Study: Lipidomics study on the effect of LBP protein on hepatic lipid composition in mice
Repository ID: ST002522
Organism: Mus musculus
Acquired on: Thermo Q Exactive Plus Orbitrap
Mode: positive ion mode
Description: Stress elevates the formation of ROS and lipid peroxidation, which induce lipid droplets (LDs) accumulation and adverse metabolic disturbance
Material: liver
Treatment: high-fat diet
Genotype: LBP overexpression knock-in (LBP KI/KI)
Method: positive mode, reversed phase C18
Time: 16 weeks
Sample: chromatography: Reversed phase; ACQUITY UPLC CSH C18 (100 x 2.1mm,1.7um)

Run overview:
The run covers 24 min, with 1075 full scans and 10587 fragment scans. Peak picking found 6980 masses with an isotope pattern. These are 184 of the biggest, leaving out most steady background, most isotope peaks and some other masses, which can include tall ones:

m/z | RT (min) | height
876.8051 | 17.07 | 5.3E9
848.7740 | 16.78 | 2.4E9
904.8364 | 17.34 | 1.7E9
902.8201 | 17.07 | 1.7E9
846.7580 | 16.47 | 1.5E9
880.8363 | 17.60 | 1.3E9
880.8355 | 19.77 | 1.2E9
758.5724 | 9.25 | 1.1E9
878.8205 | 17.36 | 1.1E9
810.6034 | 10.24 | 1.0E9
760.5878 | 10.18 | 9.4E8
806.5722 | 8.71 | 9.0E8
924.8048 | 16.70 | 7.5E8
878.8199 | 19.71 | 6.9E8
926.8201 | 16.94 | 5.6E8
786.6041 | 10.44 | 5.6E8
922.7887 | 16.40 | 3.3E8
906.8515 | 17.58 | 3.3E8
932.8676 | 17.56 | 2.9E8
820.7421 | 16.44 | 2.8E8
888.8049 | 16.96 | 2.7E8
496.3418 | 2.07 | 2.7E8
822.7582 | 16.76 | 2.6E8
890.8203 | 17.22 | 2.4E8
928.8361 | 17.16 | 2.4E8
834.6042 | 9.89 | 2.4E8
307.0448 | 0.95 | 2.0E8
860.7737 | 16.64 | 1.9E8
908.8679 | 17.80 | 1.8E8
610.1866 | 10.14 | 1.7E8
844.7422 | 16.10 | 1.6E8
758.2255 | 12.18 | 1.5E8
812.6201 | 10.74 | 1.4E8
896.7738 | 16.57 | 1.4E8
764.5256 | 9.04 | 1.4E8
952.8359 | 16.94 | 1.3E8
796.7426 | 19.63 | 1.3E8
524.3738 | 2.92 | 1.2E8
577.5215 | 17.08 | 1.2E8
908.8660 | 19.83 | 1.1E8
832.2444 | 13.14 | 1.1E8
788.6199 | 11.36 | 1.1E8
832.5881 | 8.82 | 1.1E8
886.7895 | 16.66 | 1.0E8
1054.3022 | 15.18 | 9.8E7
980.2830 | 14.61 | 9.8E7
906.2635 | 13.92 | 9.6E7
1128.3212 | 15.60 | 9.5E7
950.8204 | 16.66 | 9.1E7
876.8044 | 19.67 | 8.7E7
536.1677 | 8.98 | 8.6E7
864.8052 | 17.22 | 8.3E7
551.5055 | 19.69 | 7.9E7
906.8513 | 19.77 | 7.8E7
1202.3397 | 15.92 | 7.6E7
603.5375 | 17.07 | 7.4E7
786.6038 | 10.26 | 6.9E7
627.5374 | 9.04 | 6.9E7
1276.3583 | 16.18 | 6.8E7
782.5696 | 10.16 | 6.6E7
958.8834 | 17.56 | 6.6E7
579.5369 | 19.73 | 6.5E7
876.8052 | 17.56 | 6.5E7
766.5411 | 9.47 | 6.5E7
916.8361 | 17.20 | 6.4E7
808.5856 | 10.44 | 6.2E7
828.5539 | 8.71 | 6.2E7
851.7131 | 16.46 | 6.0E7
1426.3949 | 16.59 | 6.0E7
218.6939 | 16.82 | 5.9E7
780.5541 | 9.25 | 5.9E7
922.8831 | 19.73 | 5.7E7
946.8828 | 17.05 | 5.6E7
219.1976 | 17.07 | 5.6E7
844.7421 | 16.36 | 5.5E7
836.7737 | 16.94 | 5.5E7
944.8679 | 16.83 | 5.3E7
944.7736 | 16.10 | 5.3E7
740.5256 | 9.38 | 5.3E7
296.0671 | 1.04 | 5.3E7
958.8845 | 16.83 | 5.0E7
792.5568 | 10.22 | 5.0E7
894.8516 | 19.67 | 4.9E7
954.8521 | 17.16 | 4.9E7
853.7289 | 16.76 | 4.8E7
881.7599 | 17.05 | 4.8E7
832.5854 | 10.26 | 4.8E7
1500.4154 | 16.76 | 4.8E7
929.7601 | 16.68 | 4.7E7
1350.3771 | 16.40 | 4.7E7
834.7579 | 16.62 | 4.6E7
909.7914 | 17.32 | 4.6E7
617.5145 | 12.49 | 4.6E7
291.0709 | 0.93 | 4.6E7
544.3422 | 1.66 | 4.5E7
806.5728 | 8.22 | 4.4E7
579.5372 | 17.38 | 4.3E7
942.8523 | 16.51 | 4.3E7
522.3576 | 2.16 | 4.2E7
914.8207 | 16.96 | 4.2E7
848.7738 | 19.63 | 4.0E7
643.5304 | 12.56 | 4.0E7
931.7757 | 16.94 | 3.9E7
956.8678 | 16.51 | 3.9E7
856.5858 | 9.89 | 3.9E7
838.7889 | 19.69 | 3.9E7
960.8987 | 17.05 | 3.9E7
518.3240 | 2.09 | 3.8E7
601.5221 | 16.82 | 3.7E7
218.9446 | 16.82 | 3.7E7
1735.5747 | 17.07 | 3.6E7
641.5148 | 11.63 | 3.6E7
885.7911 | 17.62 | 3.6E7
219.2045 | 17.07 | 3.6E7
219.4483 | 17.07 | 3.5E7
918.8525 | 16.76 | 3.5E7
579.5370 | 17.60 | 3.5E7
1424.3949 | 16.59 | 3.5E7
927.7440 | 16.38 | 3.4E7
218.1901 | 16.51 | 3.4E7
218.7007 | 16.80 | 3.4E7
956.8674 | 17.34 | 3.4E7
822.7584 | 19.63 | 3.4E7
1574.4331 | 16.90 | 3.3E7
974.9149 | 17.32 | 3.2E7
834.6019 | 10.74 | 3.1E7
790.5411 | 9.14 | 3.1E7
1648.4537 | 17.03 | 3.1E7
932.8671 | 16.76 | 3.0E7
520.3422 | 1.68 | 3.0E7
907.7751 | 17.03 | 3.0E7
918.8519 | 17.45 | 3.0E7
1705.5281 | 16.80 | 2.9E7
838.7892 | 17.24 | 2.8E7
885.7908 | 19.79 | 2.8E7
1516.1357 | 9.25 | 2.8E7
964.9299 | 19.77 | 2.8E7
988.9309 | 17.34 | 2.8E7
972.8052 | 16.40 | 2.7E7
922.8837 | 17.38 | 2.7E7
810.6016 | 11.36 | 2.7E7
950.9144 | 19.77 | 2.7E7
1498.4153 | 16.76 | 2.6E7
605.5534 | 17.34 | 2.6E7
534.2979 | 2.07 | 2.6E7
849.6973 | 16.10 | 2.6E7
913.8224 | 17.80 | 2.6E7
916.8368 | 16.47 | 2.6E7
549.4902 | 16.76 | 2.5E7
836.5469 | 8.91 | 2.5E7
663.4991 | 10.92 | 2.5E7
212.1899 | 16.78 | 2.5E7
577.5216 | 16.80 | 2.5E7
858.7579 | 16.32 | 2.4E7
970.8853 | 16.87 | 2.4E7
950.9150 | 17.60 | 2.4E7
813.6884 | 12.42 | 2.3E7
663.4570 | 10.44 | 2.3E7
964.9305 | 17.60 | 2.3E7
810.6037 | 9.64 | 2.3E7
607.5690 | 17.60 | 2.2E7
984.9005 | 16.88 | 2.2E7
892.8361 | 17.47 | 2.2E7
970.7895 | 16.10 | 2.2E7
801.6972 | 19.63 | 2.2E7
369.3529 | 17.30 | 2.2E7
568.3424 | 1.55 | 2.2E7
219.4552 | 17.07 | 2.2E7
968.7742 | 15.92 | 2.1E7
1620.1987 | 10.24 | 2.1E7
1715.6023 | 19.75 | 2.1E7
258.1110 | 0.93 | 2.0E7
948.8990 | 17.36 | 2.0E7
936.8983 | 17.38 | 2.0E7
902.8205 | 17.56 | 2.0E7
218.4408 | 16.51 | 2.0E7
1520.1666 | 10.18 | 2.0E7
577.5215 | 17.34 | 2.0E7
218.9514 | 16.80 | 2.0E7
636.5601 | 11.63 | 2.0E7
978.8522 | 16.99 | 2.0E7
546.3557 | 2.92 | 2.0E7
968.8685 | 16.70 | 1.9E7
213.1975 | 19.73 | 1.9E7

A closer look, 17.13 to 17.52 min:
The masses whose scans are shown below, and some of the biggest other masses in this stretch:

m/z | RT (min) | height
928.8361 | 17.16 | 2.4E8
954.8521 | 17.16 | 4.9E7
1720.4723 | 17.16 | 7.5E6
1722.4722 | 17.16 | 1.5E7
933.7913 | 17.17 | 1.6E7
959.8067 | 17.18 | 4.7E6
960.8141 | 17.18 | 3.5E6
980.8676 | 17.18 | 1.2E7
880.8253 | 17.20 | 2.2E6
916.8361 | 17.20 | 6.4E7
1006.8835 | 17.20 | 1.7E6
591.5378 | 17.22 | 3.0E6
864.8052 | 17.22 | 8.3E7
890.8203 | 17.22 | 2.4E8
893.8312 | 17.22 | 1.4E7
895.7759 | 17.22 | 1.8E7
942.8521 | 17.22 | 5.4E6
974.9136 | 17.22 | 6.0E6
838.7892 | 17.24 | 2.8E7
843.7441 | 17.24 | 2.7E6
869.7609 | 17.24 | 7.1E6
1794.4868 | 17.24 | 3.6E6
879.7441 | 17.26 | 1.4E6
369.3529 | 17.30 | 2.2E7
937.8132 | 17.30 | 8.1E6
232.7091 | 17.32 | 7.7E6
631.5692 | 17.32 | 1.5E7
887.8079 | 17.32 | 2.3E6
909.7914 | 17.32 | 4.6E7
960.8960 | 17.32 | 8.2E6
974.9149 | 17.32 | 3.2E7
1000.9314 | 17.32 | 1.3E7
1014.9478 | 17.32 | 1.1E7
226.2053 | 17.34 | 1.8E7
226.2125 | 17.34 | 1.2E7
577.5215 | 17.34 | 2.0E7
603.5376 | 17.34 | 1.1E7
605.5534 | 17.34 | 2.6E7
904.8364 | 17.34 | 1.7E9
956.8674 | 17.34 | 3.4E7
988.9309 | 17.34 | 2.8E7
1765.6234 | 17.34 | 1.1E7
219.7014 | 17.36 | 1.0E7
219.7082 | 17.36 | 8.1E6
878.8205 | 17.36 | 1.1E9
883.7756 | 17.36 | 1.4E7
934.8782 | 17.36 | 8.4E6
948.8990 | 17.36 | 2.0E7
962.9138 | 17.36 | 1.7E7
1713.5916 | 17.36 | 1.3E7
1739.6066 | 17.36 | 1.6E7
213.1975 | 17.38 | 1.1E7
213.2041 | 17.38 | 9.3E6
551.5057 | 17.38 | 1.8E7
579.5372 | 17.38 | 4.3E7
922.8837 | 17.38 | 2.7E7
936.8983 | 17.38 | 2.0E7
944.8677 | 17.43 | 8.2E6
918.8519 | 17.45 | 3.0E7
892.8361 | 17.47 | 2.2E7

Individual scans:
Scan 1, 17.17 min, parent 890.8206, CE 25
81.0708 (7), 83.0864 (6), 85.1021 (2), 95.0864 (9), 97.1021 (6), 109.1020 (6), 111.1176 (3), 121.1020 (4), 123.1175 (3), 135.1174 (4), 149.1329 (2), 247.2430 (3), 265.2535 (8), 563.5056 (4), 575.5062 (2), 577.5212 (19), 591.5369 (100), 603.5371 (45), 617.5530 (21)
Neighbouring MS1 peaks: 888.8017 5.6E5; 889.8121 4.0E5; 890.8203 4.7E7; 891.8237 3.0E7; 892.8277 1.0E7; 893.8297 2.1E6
[M+NH4]+ of TG 53:2, C56H104O6 (rule-based lipid annotation).
Peak formulas, by exact mass: 81.0708 C6H9+; 83.0864 C6H11+; 95.0864 C7H11+; 97.1021 C7H13+; 109.1020 C8H13+; 563.5056 C36H67O4+; 603.5371 C39H71O4+; 617.5530 C40H73O4+

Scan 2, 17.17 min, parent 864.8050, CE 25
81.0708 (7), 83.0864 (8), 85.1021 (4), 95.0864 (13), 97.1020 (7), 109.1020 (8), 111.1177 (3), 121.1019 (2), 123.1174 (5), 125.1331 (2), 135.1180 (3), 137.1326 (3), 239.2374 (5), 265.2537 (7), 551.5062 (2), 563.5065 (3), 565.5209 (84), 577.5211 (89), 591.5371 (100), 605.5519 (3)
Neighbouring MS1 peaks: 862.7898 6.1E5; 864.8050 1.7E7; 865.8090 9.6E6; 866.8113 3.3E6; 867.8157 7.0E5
Lipid: TG 51:1 (C54H102O6, [M+NH4]+).
Peak formulas, by exact mass: 81.0708 C6H9+; 83.0864 C6H11+; 85.1021 C6H13+; 95.0864 C7H11+; 97.1020 C7H13+; 109.1020 C8H13+; 123.1174 C9H15+; 265.2537 C18H33O+; 591.5371 C38H71O4+

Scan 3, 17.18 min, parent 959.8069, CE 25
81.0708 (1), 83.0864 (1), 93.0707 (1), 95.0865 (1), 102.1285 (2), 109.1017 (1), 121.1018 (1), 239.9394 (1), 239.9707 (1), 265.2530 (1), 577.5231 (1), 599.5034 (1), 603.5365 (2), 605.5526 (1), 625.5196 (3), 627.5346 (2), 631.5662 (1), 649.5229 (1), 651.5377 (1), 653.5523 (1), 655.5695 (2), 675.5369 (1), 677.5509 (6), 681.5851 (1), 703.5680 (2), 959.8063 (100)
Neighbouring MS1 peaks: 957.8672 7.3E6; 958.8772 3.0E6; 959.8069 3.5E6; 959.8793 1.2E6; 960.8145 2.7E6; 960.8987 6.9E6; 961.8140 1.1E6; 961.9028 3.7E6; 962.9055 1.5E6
Best ion formula, uncertain: C61H108NaO6+.
Peak formulas, by exact mass: 81.0708 C6H9+; 83.0864 C6H11+; 93.0707 C7H9+; 95.0865 C7H11+; 109.1017 C8H13+; 121.1018 C9H13+; 265.2530 C16H34NaO+; 599.5034 C37H68NaO4+; 603.5365 C37H72NaO4+; 605.5526 C37H74NaO4+; 625.5196 C39H70NaO4+; 631.5662 C39H76NaO4+; 653.5523 C41H74NaO4+; 675.5369 C43H72NaO4+; 677.5509 C43H74NaO4+; 703.5680 C45H76NaO4+; 959.8063 C61H108NaO6+ precursor

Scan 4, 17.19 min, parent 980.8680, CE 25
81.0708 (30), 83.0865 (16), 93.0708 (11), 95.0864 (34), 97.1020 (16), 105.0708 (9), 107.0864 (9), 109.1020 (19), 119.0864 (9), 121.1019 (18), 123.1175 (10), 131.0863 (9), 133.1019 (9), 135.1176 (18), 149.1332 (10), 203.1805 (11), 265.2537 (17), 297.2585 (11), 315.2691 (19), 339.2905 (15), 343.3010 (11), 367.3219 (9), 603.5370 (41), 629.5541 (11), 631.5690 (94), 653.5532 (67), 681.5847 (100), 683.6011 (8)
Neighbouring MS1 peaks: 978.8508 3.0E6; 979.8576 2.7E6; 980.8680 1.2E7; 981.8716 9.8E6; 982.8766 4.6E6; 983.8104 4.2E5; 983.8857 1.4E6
[M+NH4]+ of TG 60:6, C63H110O6 (rule-based lipid annotation).
Peak formulas, by exact mass: 81.0708 C6H9+; 83.0865 C6H11+; 93.0708 C7H9+; 95.0864 C7H11+; 97.1020 C7H13+; 105.0708 C8H9+; 107.0864 C8H11+; 109.1020 C8H13+; 119.0864 C9H11+; 121.1019 C9H13+; 123.1175 C9H15+; 131.0863 C10H11+; 133.1019 C10H13+; 135.1176 C10H15+; 149.1332 C11H17+; 203.1805 C15H23+; 265.2537 C18H33O+; 343.3010 C24H39O+; 629.5541 C41H73O4+; 631.5690 C41H75O4+; 653.5532 C43H73O4+; 681.5847 C45H77O4+; 683.6011 C45H79O4+

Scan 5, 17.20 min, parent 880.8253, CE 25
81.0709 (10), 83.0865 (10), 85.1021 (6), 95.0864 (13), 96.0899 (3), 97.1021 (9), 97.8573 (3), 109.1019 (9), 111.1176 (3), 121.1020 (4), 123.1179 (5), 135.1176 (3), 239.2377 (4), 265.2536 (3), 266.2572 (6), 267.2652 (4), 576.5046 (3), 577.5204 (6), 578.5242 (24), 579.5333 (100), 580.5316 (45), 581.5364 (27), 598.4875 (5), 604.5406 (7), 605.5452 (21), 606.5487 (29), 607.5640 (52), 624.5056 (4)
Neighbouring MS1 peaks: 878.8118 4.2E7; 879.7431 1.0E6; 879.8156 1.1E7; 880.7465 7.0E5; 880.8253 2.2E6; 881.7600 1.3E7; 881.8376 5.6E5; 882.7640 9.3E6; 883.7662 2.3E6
Best ion formula, uncertain: C55H108NO6+. The selected precursor is its M+2 isotope peak.

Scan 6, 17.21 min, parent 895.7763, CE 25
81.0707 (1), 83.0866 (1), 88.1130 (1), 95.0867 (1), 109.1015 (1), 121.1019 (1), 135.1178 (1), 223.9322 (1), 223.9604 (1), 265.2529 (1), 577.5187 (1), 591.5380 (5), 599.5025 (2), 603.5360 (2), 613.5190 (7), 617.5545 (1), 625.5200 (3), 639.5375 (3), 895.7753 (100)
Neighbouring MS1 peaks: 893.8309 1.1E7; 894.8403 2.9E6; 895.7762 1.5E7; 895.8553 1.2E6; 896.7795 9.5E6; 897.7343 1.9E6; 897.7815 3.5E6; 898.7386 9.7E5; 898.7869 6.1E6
Comes out with scan 1, and together they fit one molecule, C56H104O6, as [M+NH4]+ there and [M+Na]+ here. That would make the ion C56H104NaO6+.
Peak formulas, by exact mass: 81.0707 C6H9+; 83.0866 C6H11+; 95.0867 C7H11+; 109.1015 C8H13+; 121.1019 C9H13+; 135.1178 C10H15+; 265.2529 C16H34NaO+; 603.5360 C37H72NaO4+; 613.5190 C38H70NaO4+; 625.5200 C39H70NaO4+; 639.5375 C40H72NaO4+; 895.7753 C56H104NaO6+ precursor

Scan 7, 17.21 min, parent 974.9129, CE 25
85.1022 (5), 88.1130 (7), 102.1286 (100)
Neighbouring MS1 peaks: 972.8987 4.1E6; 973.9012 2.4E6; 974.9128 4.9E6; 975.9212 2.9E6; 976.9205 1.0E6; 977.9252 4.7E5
Best ion formula, uncertain: C62H120NO6+. Confidence 0.84. Class: Glycerolipids. A better scan would help confirm this.
Peak formulas, by exact mass: 85.1022 C6H13+

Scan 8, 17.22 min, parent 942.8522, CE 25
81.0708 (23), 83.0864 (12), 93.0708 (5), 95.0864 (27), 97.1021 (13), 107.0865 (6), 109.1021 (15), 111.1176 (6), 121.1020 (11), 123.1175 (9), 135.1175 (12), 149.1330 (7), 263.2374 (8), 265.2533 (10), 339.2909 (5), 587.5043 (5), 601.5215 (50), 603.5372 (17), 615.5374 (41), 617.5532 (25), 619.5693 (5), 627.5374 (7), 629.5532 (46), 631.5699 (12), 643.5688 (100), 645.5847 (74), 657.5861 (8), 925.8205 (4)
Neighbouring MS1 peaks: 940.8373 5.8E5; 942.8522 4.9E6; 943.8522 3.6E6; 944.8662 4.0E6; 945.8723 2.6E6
Lipid: TG 57:4 (C60H108O6, [M+NH4]+).
Peak formulas, by exact mass: 81.0708 C6H9+; 83.0864 C6H11+; 93.0708 C7H9+; 95.0864 C7H11+; 97.1021 C7H13+; 107.0865 C8H11+; 109.1021 C8H13+; 111.1176 C8H15+; 121.1020 C9H13+; 123.1175 C9H15+; 135.1175 C10H15+; 149.1330 C11H17+; 339.2909 C21H39O3+; 601.5215 C39H69O4+; 603.5372 C39H71O4+; 615.5374 C40H71O4+; 617.5532 C40H73O4+; 619.5693 C40H75O4+; 627.5374 C41H71O4+; 629.5532 C41H73O4+; 631.5699 C41H75O4+; 643.5688 C42H75O4+; 645.5847 C42H77O4+; 657.5861 C43H77O4+

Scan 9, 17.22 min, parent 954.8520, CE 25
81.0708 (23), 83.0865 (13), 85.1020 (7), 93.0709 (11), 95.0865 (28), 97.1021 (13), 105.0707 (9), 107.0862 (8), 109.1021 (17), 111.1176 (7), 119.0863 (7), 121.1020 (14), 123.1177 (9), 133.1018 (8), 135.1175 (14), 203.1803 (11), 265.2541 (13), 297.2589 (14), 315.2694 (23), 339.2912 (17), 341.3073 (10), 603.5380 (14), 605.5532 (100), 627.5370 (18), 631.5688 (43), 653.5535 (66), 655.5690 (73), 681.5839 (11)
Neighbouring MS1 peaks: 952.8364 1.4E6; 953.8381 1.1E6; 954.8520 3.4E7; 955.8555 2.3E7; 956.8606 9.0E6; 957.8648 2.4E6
[M+NH4]+ of TG 58:5, C61H108O6 (rule-based lipid annotation).
Peak formulas, by exact mass: 81.0708 C6H9+; 83.0865 C6H11+; 85.1020 C6H13+; 93.0709 C7H9+; 95.0865 C7H11+; 97.1021 C7H13+; 105.0707 C8H9+; 107.0862 C8H11+; 109.1021 C8H13+; 111.1176 C8H15+; 119.0863 C9H11+; 121.1020 C9H13+; 123.1177 C9H15+; 133.1018 C10H13+; 135.1175 C10H15+; 203.1803 C15H23+; 265.2541 C18H33O+; 297.2589 C22H33+; 339.2912 C21H39O3+; 341.3073 C21H41O3+; 603.5380 C39H71O4+; 605.5532 C39H73O4+; 631.5688 C41H75O4+; 653.5535 C43H73O4+; 655.5690 C43H75O4+

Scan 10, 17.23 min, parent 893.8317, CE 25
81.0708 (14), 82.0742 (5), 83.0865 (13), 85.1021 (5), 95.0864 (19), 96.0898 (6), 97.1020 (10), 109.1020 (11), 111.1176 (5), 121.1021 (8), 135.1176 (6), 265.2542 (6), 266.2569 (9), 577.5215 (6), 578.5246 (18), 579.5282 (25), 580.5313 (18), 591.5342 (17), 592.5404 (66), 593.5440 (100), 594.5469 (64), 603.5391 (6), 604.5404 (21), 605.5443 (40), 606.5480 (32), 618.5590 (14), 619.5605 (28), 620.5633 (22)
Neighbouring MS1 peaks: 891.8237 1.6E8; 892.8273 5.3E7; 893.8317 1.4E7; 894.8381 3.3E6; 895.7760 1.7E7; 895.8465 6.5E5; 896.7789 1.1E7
The ion is C55H109N2O6+. Another ion of the same compound would help confirm this. Confidence 0.97.
Peak formulas, by exact mass: 81.0708 C6H9+; 83.0865 C6H11+; 85.1021 C6H13+; 95.0864 C7H11+; 97.1020 C7H13+; 109.1020 C8H13+; 111.1176 C8H15+; 121.1021 C9H13+; 135.1176 C10H15+; 265.2542 C18H33O+; 591.5342 C33H71N2O6+; 605.5443 C38H71NO4+•; 606.5480 C38H72NO4+; 619.5605 C39H73NO4+•

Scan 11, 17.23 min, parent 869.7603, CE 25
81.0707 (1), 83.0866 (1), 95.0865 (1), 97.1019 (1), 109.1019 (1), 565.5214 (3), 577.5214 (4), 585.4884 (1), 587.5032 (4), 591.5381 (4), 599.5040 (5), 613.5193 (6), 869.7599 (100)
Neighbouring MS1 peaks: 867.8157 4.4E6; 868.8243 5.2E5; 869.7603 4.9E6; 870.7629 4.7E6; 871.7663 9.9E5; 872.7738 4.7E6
Elutes with scan 2, and the two masses fit one molecule, C54H102O6, as [M+NH4]+ there and [M+Na]+ here. That would make the ion C54H102NaO6+.
Peak formulas, by exact mass: 81.0707 C6H9+; 83.0866 C6H11+; 95.0865 C7H11+; 97.1019 C7H13+; 109.1019 C8H13+; 585.4884 C36H66NaO4+; 599.5040 C37H68NaO4+; 613.5193 C38H70NaO4+; 869.7599 C54H102NaO6+ precursor

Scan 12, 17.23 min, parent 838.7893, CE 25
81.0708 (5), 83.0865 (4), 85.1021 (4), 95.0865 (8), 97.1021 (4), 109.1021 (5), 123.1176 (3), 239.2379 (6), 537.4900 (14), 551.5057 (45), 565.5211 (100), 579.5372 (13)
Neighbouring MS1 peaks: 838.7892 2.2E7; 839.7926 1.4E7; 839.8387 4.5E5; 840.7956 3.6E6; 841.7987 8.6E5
Level 3: TG 49:0 | C52H100O6 | [M+NH4]+.
Peak formulas, by exact mass: 81.0708 C6H9+; 83.0865 C6H11+; 85.1021 C6H13+; 95.0865 C7H11+; 109.1021 C8H13+; 239.2379 C16H31O+; 537.4900 C34H65O4+; 551.5057 C35H67O4+; 579.5372 C37H71O4+

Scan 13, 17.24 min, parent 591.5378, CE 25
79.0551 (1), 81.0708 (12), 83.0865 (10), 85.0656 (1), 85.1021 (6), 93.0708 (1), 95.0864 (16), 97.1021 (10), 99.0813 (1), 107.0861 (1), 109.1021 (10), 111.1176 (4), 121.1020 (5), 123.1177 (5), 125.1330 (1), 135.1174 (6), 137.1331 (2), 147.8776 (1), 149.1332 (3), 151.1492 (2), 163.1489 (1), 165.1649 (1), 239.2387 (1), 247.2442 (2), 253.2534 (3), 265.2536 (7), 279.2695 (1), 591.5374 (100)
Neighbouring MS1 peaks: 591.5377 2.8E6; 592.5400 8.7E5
Comes out with scan 2, whose fragments include this mass, so it may be a piece formed before the scan. From this scan alone: The ion is C38H71O4+. Confidence 1.00. Class: Glycerolipids.
Peak formulas, by exact mass: 79.0551 C6H7+; 81.0708 C6H9+; 83.0865 C6H11+; 85.0656 C5H9O+; 85.1021 C6H13+; 93.0708 C7H9+; 95.0864 C7H11+; 97.1021 C7H13+; 99.0813 C6H11O+; 107.0861 C8H11+; 109.1021 C8H13+; 111.1176 C8H15+; 121.1020 C9H13+; 123.1177 C9H15+; 125.1330 C9H17+; 135.1174 C10H15+; 137.1331 C10H17+; 149.1332 C11H17+; 151.1492 C11H19+; 163.1489 C12H19+; 165.1649 C12H21+; 239.2387 C16H31O+; 247.2442 C18H31+; 279.2695 C19H35O+; 591.5374 C38H71O4+ precursor

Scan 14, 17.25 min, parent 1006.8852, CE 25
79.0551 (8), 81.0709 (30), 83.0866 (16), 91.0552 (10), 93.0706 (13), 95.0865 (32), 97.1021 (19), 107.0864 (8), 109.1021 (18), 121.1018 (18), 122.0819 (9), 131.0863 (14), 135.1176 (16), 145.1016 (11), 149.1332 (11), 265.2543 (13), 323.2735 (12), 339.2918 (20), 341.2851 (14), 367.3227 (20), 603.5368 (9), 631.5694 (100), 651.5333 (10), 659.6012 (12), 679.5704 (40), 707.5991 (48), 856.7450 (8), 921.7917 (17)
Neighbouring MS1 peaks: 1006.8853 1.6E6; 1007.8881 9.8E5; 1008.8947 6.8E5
[M+NH4]+ of TG 62:7, C65H112O6 (rule-based lipid annotation).
Peak formulas, by exact mass: 79.0551 C6H7+; 81.0709 C6H9+; 83.0866 C6H11+; 91.0552 C7H7+; 93.0706 C7H9+; 95.0865 C7H11+; 97.1021 C7H13+; 107.0864 C8H11+; 109.1021 C8H13+; 121.1018 C9H13+; 122.0819 C4H12NO3+; 131.0863 C10H11+; 135.1176 C10H15+; 145.1016 C11H13+; 149.1332 C11H17+; 265.2543 C18H33O+; 339.2918 C21H39O3+; 367.3227 C23H43O3+; 631.5694 C41H75O4+; 659.6012 C43H79O4+; 679.5704 C45H75O4+; 856.7450 C54H98NO6+

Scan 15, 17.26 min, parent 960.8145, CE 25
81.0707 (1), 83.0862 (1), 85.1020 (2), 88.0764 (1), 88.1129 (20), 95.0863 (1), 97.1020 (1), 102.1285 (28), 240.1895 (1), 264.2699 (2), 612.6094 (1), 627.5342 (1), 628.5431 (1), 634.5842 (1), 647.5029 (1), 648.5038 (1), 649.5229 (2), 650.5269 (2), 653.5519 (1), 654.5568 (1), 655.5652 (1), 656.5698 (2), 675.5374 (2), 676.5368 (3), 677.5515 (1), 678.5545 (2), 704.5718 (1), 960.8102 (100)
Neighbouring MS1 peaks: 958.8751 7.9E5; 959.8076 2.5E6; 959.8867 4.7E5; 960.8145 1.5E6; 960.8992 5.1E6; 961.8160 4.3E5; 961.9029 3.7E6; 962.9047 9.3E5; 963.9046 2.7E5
By mass alone: 102.1285 C6H16N+, 88.1129 C5H14N+, 85.1020 C6H13+. The spectrum may be mixed.

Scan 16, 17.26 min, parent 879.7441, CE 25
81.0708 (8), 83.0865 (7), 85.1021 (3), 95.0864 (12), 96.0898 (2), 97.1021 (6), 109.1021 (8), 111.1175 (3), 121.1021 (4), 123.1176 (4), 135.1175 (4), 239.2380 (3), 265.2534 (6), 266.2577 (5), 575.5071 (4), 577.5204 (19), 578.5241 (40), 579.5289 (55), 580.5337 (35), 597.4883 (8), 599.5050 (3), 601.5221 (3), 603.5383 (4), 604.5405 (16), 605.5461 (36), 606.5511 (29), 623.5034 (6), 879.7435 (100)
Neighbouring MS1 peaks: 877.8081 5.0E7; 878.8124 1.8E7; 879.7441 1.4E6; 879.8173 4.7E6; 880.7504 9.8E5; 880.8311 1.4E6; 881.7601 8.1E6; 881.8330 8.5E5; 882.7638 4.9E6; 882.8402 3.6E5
By mass alone: 135.1175 C10H15+, 123.1176 C9H15+, 121.1021 C9H13+, 111.1175 C8H15+, 109.1021 C8H13+, 97.1021 C7H13+, 95.0864 C7H11+, 85.1021 C6H13+, 83.0865 C6H11+, 81.0708 C6H9+. The spectrum may be mixed.

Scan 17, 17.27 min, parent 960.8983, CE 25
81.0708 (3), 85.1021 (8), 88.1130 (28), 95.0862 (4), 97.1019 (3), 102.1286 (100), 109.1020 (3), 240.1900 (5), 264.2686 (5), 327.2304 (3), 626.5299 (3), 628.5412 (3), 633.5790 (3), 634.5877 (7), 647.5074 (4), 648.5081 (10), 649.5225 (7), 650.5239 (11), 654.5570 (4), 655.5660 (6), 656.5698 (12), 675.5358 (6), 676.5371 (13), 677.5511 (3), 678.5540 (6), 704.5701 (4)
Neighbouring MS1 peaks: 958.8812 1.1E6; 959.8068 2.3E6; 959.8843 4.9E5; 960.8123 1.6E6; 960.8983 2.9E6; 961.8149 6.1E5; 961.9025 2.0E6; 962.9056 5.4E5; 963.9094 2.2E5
Best ion formula, uncertain: C61H118NO6+. Confidence 0.76. Class: Glycerolipids.
Peak formulas, by exact mass: 85.1021 C6H13+

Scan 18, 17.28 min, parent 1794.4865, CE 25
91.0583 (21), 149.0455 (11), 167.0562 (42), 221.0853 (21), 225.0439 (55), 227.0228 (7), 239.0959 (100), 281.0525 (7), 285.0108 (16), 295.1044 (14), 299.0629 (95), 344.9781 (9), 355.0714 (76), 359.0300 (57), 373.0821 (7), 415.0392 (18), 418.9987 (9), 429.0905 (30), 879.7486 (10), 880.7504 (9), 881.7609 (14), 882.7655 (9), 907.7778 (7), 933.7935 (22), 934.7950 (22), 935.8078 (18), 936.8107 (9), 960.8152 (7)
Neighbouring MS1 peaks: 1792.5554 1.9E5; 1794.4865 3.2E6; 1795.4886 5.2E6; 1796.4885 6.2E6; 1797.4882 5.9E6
Likely siloxane background ion. Confidence 0.95.

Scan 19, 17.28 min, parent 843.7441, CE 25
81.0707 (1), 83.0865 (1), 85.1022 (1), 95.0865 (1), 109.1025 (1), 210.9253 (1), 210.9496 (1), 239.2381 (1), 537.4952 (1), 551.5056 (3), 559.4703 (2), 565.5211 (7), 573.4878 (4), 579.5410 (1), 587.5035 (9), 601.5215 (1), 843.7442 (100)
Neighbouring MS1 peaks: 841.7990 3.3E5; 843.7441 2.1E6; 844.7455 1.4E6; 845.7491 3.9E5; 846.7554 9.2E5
Elutes with scan 12, and the two masses fit one molecule, C52H100O6, as [M+NH4]+ there and [M+Na]+ here. That would make the ion C52H100NaO6+.
Peak formulas, by exact mass: 81.0707 C6H9+; 83.0865 C6H11+; 85.1022 C6H13+; 95.0865 C7H11+; 109.1025 C8H13+; 239.2381 C16H31O+; 565.5211 C34H70NaO4+; 573.4878 C35H66NaO4+; 579.5410 C37H71O4+; 587.5035 C36H68NaO4+; 601.5215 C37H70NaO4+; 843.7442 C52H100NaO6+ precursor

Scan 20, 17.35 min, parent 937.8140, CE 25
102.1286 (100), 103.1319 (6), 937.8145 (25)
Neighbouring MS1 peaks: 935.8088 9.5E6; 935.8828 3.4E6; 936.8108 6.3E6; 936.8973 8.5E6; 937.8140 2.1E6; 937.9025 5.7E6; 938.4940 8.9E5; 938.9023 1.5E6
Best ion formula, uncertain: C59H108NaO6+. The selected precursor is its M+2 isotope peak. The spectrum may be mixed.

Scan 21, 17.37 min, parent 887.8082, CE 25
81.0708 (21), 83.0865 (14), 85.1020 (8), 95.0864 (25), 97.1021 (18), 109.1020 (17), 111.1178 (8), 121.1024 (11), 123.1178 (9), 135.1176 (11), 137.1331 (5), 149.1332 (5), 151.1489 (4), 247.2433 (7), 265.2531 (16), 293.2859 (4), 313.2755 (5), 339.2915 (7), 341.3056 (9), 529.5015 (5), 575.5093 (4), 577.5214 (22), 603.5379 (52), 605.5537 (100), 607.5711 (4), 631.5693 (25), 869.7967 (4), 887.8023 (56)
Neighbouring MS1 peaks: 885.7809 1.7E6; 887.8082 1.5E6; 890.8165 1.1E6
By mass alone: 137.1331 C10H17+, 135.1176 C10H15+, 123.1178 C9H15+, 121.1024 C9H13+, 111.1178 C8H15+, 109.1020 C8H13+, 97.1021 C7H13+, 95.0864 C7H11+, 85.1020 C6H13+, 83.0865 C6H11+, 81.0708 C6H9+.

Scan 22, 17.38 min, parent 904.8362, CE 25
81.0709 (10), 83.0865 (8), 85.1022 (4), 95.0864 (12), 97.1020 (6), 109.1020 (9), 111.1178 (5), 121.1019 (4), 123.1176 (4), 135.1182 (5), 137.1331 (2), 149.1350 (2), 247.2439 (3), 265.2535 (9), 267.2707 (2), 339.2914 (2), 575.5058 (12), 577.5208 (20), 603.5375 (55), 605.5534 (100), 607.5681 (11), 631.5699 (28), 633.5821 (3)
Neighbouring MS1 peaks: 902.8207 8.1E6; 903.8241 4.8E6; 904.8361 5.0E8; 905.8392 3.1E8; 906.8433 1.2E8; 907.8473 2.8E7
Level 3: TG 54:2 | C57H106O6 | [M+NH4]+.
Peak formulas, by exact mass: 81.0709 C6H9+; 83.0865 C6H11+; 95.0864 C7H11+; 97.1020 C7H13+; 109.1020 C8H13+; 111.1178 C8H15+; 121.1019 C9H13+; 123.1176 C9H15+; 135.1182 C10H15+; 575.5058 C37H67O4+; 603.5375 C39H71O4+; 605.5534 C39H73O4+; 631.5699 C41H75O4+

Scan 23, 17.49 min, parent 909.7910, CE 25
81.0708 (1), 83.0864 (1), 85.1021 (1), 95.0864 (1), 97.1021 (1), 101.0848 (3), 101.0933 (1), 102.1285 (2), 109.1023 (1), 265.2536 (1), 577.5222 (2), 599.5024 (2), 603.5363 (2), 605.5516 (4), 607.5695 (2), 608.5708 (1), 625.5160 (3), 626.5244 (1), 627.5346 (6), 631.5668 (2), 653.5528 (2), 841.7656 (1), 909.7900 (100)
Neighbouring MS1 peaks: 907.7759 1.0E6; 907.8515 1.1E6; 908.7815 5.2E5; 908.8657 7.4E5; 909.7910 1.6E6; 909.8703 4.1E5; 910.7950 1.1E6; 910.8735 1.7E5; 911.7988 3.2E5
Comes out with scan 22, and together they fit one molecule, C57H106O6, as [M+NH4]+ there and [M+Na]+ here. Without that clue: By mass alone: 109.1023 C8H13+, 102.1285 C6H16N+, 97.1021 C7H13+, 95.0864 C7H11+, 85.1021 C6H13+, 83.0864 C6H11+, 81.0708 C6H9+.

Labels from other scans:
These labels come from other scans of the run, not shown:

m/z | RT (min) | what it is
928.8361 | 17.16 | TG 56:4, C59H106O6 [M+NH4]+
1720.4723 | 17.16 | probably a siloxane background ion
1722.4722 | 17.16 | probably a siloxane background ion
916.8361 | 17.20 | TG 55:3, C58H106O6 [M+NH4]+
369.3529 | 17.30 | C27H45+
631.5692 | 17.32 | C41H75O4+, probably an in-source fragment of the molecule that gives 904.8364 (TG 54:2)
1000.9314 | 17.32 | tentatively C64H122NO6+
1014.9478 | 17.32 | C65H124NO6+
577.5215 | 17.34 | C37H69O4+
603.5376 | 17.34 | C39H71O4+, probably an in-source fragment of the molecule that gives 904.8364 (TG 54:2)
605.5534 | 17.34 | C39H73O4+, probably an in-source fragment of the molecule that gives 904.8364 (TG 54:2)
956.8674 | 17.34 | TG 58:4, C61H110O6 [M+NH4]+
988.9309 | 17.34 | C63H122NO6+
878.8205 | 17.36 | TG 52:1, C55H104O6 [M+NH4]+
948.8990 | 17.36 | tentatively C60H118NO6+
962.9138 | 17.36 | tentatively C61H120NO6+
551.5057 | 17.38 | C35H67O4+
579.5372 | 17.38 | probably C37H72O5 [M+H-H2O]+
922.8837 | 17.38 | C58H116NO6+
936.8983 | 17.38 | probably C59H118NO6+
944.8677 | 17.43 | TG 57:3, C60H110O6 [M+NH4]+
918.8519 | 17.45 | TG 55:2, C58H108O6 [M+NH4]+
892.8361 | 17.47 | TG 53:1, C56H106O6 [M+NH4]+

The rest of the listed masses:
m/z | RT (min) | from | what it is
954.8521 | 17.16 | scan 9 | TG 58:5, C61H108O6 [M+NH4]+
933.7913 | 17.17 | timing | probably [M+Na]+ of the molecule that gives 928.8361 (TG 56:4)
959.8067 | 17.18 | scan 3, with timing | probably [M+Na]+ of the molecule that gives 954.8521 (TG 58:5)
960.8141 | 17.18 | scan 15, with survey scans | probably an isotope peak of 959.8067
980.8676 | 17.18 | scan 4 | TG 60:6, C63H110O6 [M+NH4]+
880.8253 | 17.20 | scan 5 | perhaps an isotope peak of C55H108NO6+
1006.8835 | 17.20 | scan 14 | TG 62:7, C65H112O6 [M+NH4]+
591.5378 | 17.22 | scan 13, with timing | C38H71O4+, probably an in-source fragment of the molecule that gives 864.8052 (TG 51:1)
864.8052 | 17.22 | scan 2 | TG 51:1, C54H102O6 [M+NH4]+
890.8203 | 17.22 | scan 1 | TG 53:2, C56H104O6 [M+NH4]+
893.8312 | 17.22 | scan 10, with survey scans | probably an isotope peak of 890.8203, and not the ion that its scan alone suggests
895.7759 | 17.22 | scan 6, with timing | probably [M+Na]+ of the molecule that gives 890.8203 (TG 53:2)
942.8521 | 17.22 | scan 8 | TG 57:4, C60H108O6 [M+NH4]+
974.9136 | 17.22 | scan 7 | tentatively C62H120NO6+
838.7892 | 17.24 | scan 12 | TG 49:0, C52H100O6 [M+NH4]+
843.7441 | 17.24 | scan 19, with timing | probably [M+Na]+ of the molecule that gives 838.7892 (TG 49:0)
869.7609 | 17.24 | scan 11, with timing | probably [M+Na]+ of the molecule that gives 864.8052 (TG 51:1)
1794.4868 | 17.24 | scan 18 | probably a siloxane background ion
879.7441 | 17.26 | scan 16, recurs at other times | unknown (perhaps background, or a peak's tail)
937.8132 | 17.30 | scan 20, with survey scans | probably an isotope peak of 935.8069
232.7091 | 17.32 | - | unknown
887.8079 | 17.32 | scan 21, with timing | probably [M+H]+ of the molecule that gives 904.8364 (TG 54:2)
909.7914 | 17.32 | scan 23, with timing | probably [M+Na]+ of the molecule that gives 904.8364 (TG 54:2)
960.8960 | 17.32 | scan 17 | tentatively C61H118NO6+
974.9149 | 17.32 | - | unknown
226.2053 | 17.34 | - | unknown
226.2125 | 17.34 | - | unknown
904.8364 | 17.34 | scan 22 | TG 54:2, C57H106O6 [M+NH4]+
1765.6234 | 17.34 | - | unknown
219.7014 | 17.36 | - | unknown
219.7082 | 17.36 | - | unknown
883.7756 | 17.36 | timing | probably [M+Na]+ of the molecule that gives 878.8205 (TG 52:1)
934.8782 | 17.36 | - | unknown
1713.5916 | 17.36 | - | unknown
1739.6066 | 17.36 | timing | probably [2M+NH4]+ of the molecule that gives 878.8205 (TG 52:1)
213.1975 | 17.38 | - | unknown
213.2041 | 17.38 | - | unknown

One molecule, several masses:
- At 17.16 min, 2 masses probably come from one molecule, TG 58:5 (C61H108O6): 954.8521 [M+NH4]+ and 959.8067 [M+Na]+.
- At 17.16 min, 2 masses probably come from one molecule, TG 56:4 (C59H106O6): 928.8361 [M+NH4]+ and 933.7913 [M+Na]+.
- At 17.22 min, 2 masses probably come from one molecule, TG 53:2 (C56H104O6): 890.8203 [M+NH4]+ and 895.7759 [M+Na]+.
- At 17.22 min, 3 masses probably come from one molecule, TG 51:1 (C54H102O6): 864.8052 [M+NH4]+, 869.7609 [M+Na]+ and 591.5378 fragment.
- At 17.24 min, 2 masses probably come from one molecule, TG 49:0 (C52H100O6): 838.7892 [M+NH4]+ and 843.7441 [M+Na]+.
- At 17.34 min, 6 masses probably come from one molecule, TG 54:2 (C57H106O6): 904.8364 [M+NH4]+, 887.8079 [M+H]+, 909.7914 [M+Na]+, 603.5376 fragment, 605.5534 fragment and 631.5692 fragment.
- At 17.36 min, 3 masses probably come from one molecule, TG 52:1 (C55H104O6): 878.8205 [M+NH4]+, 883.7756 [M+Na]+ and 1739.6066 [2M+NH4]+.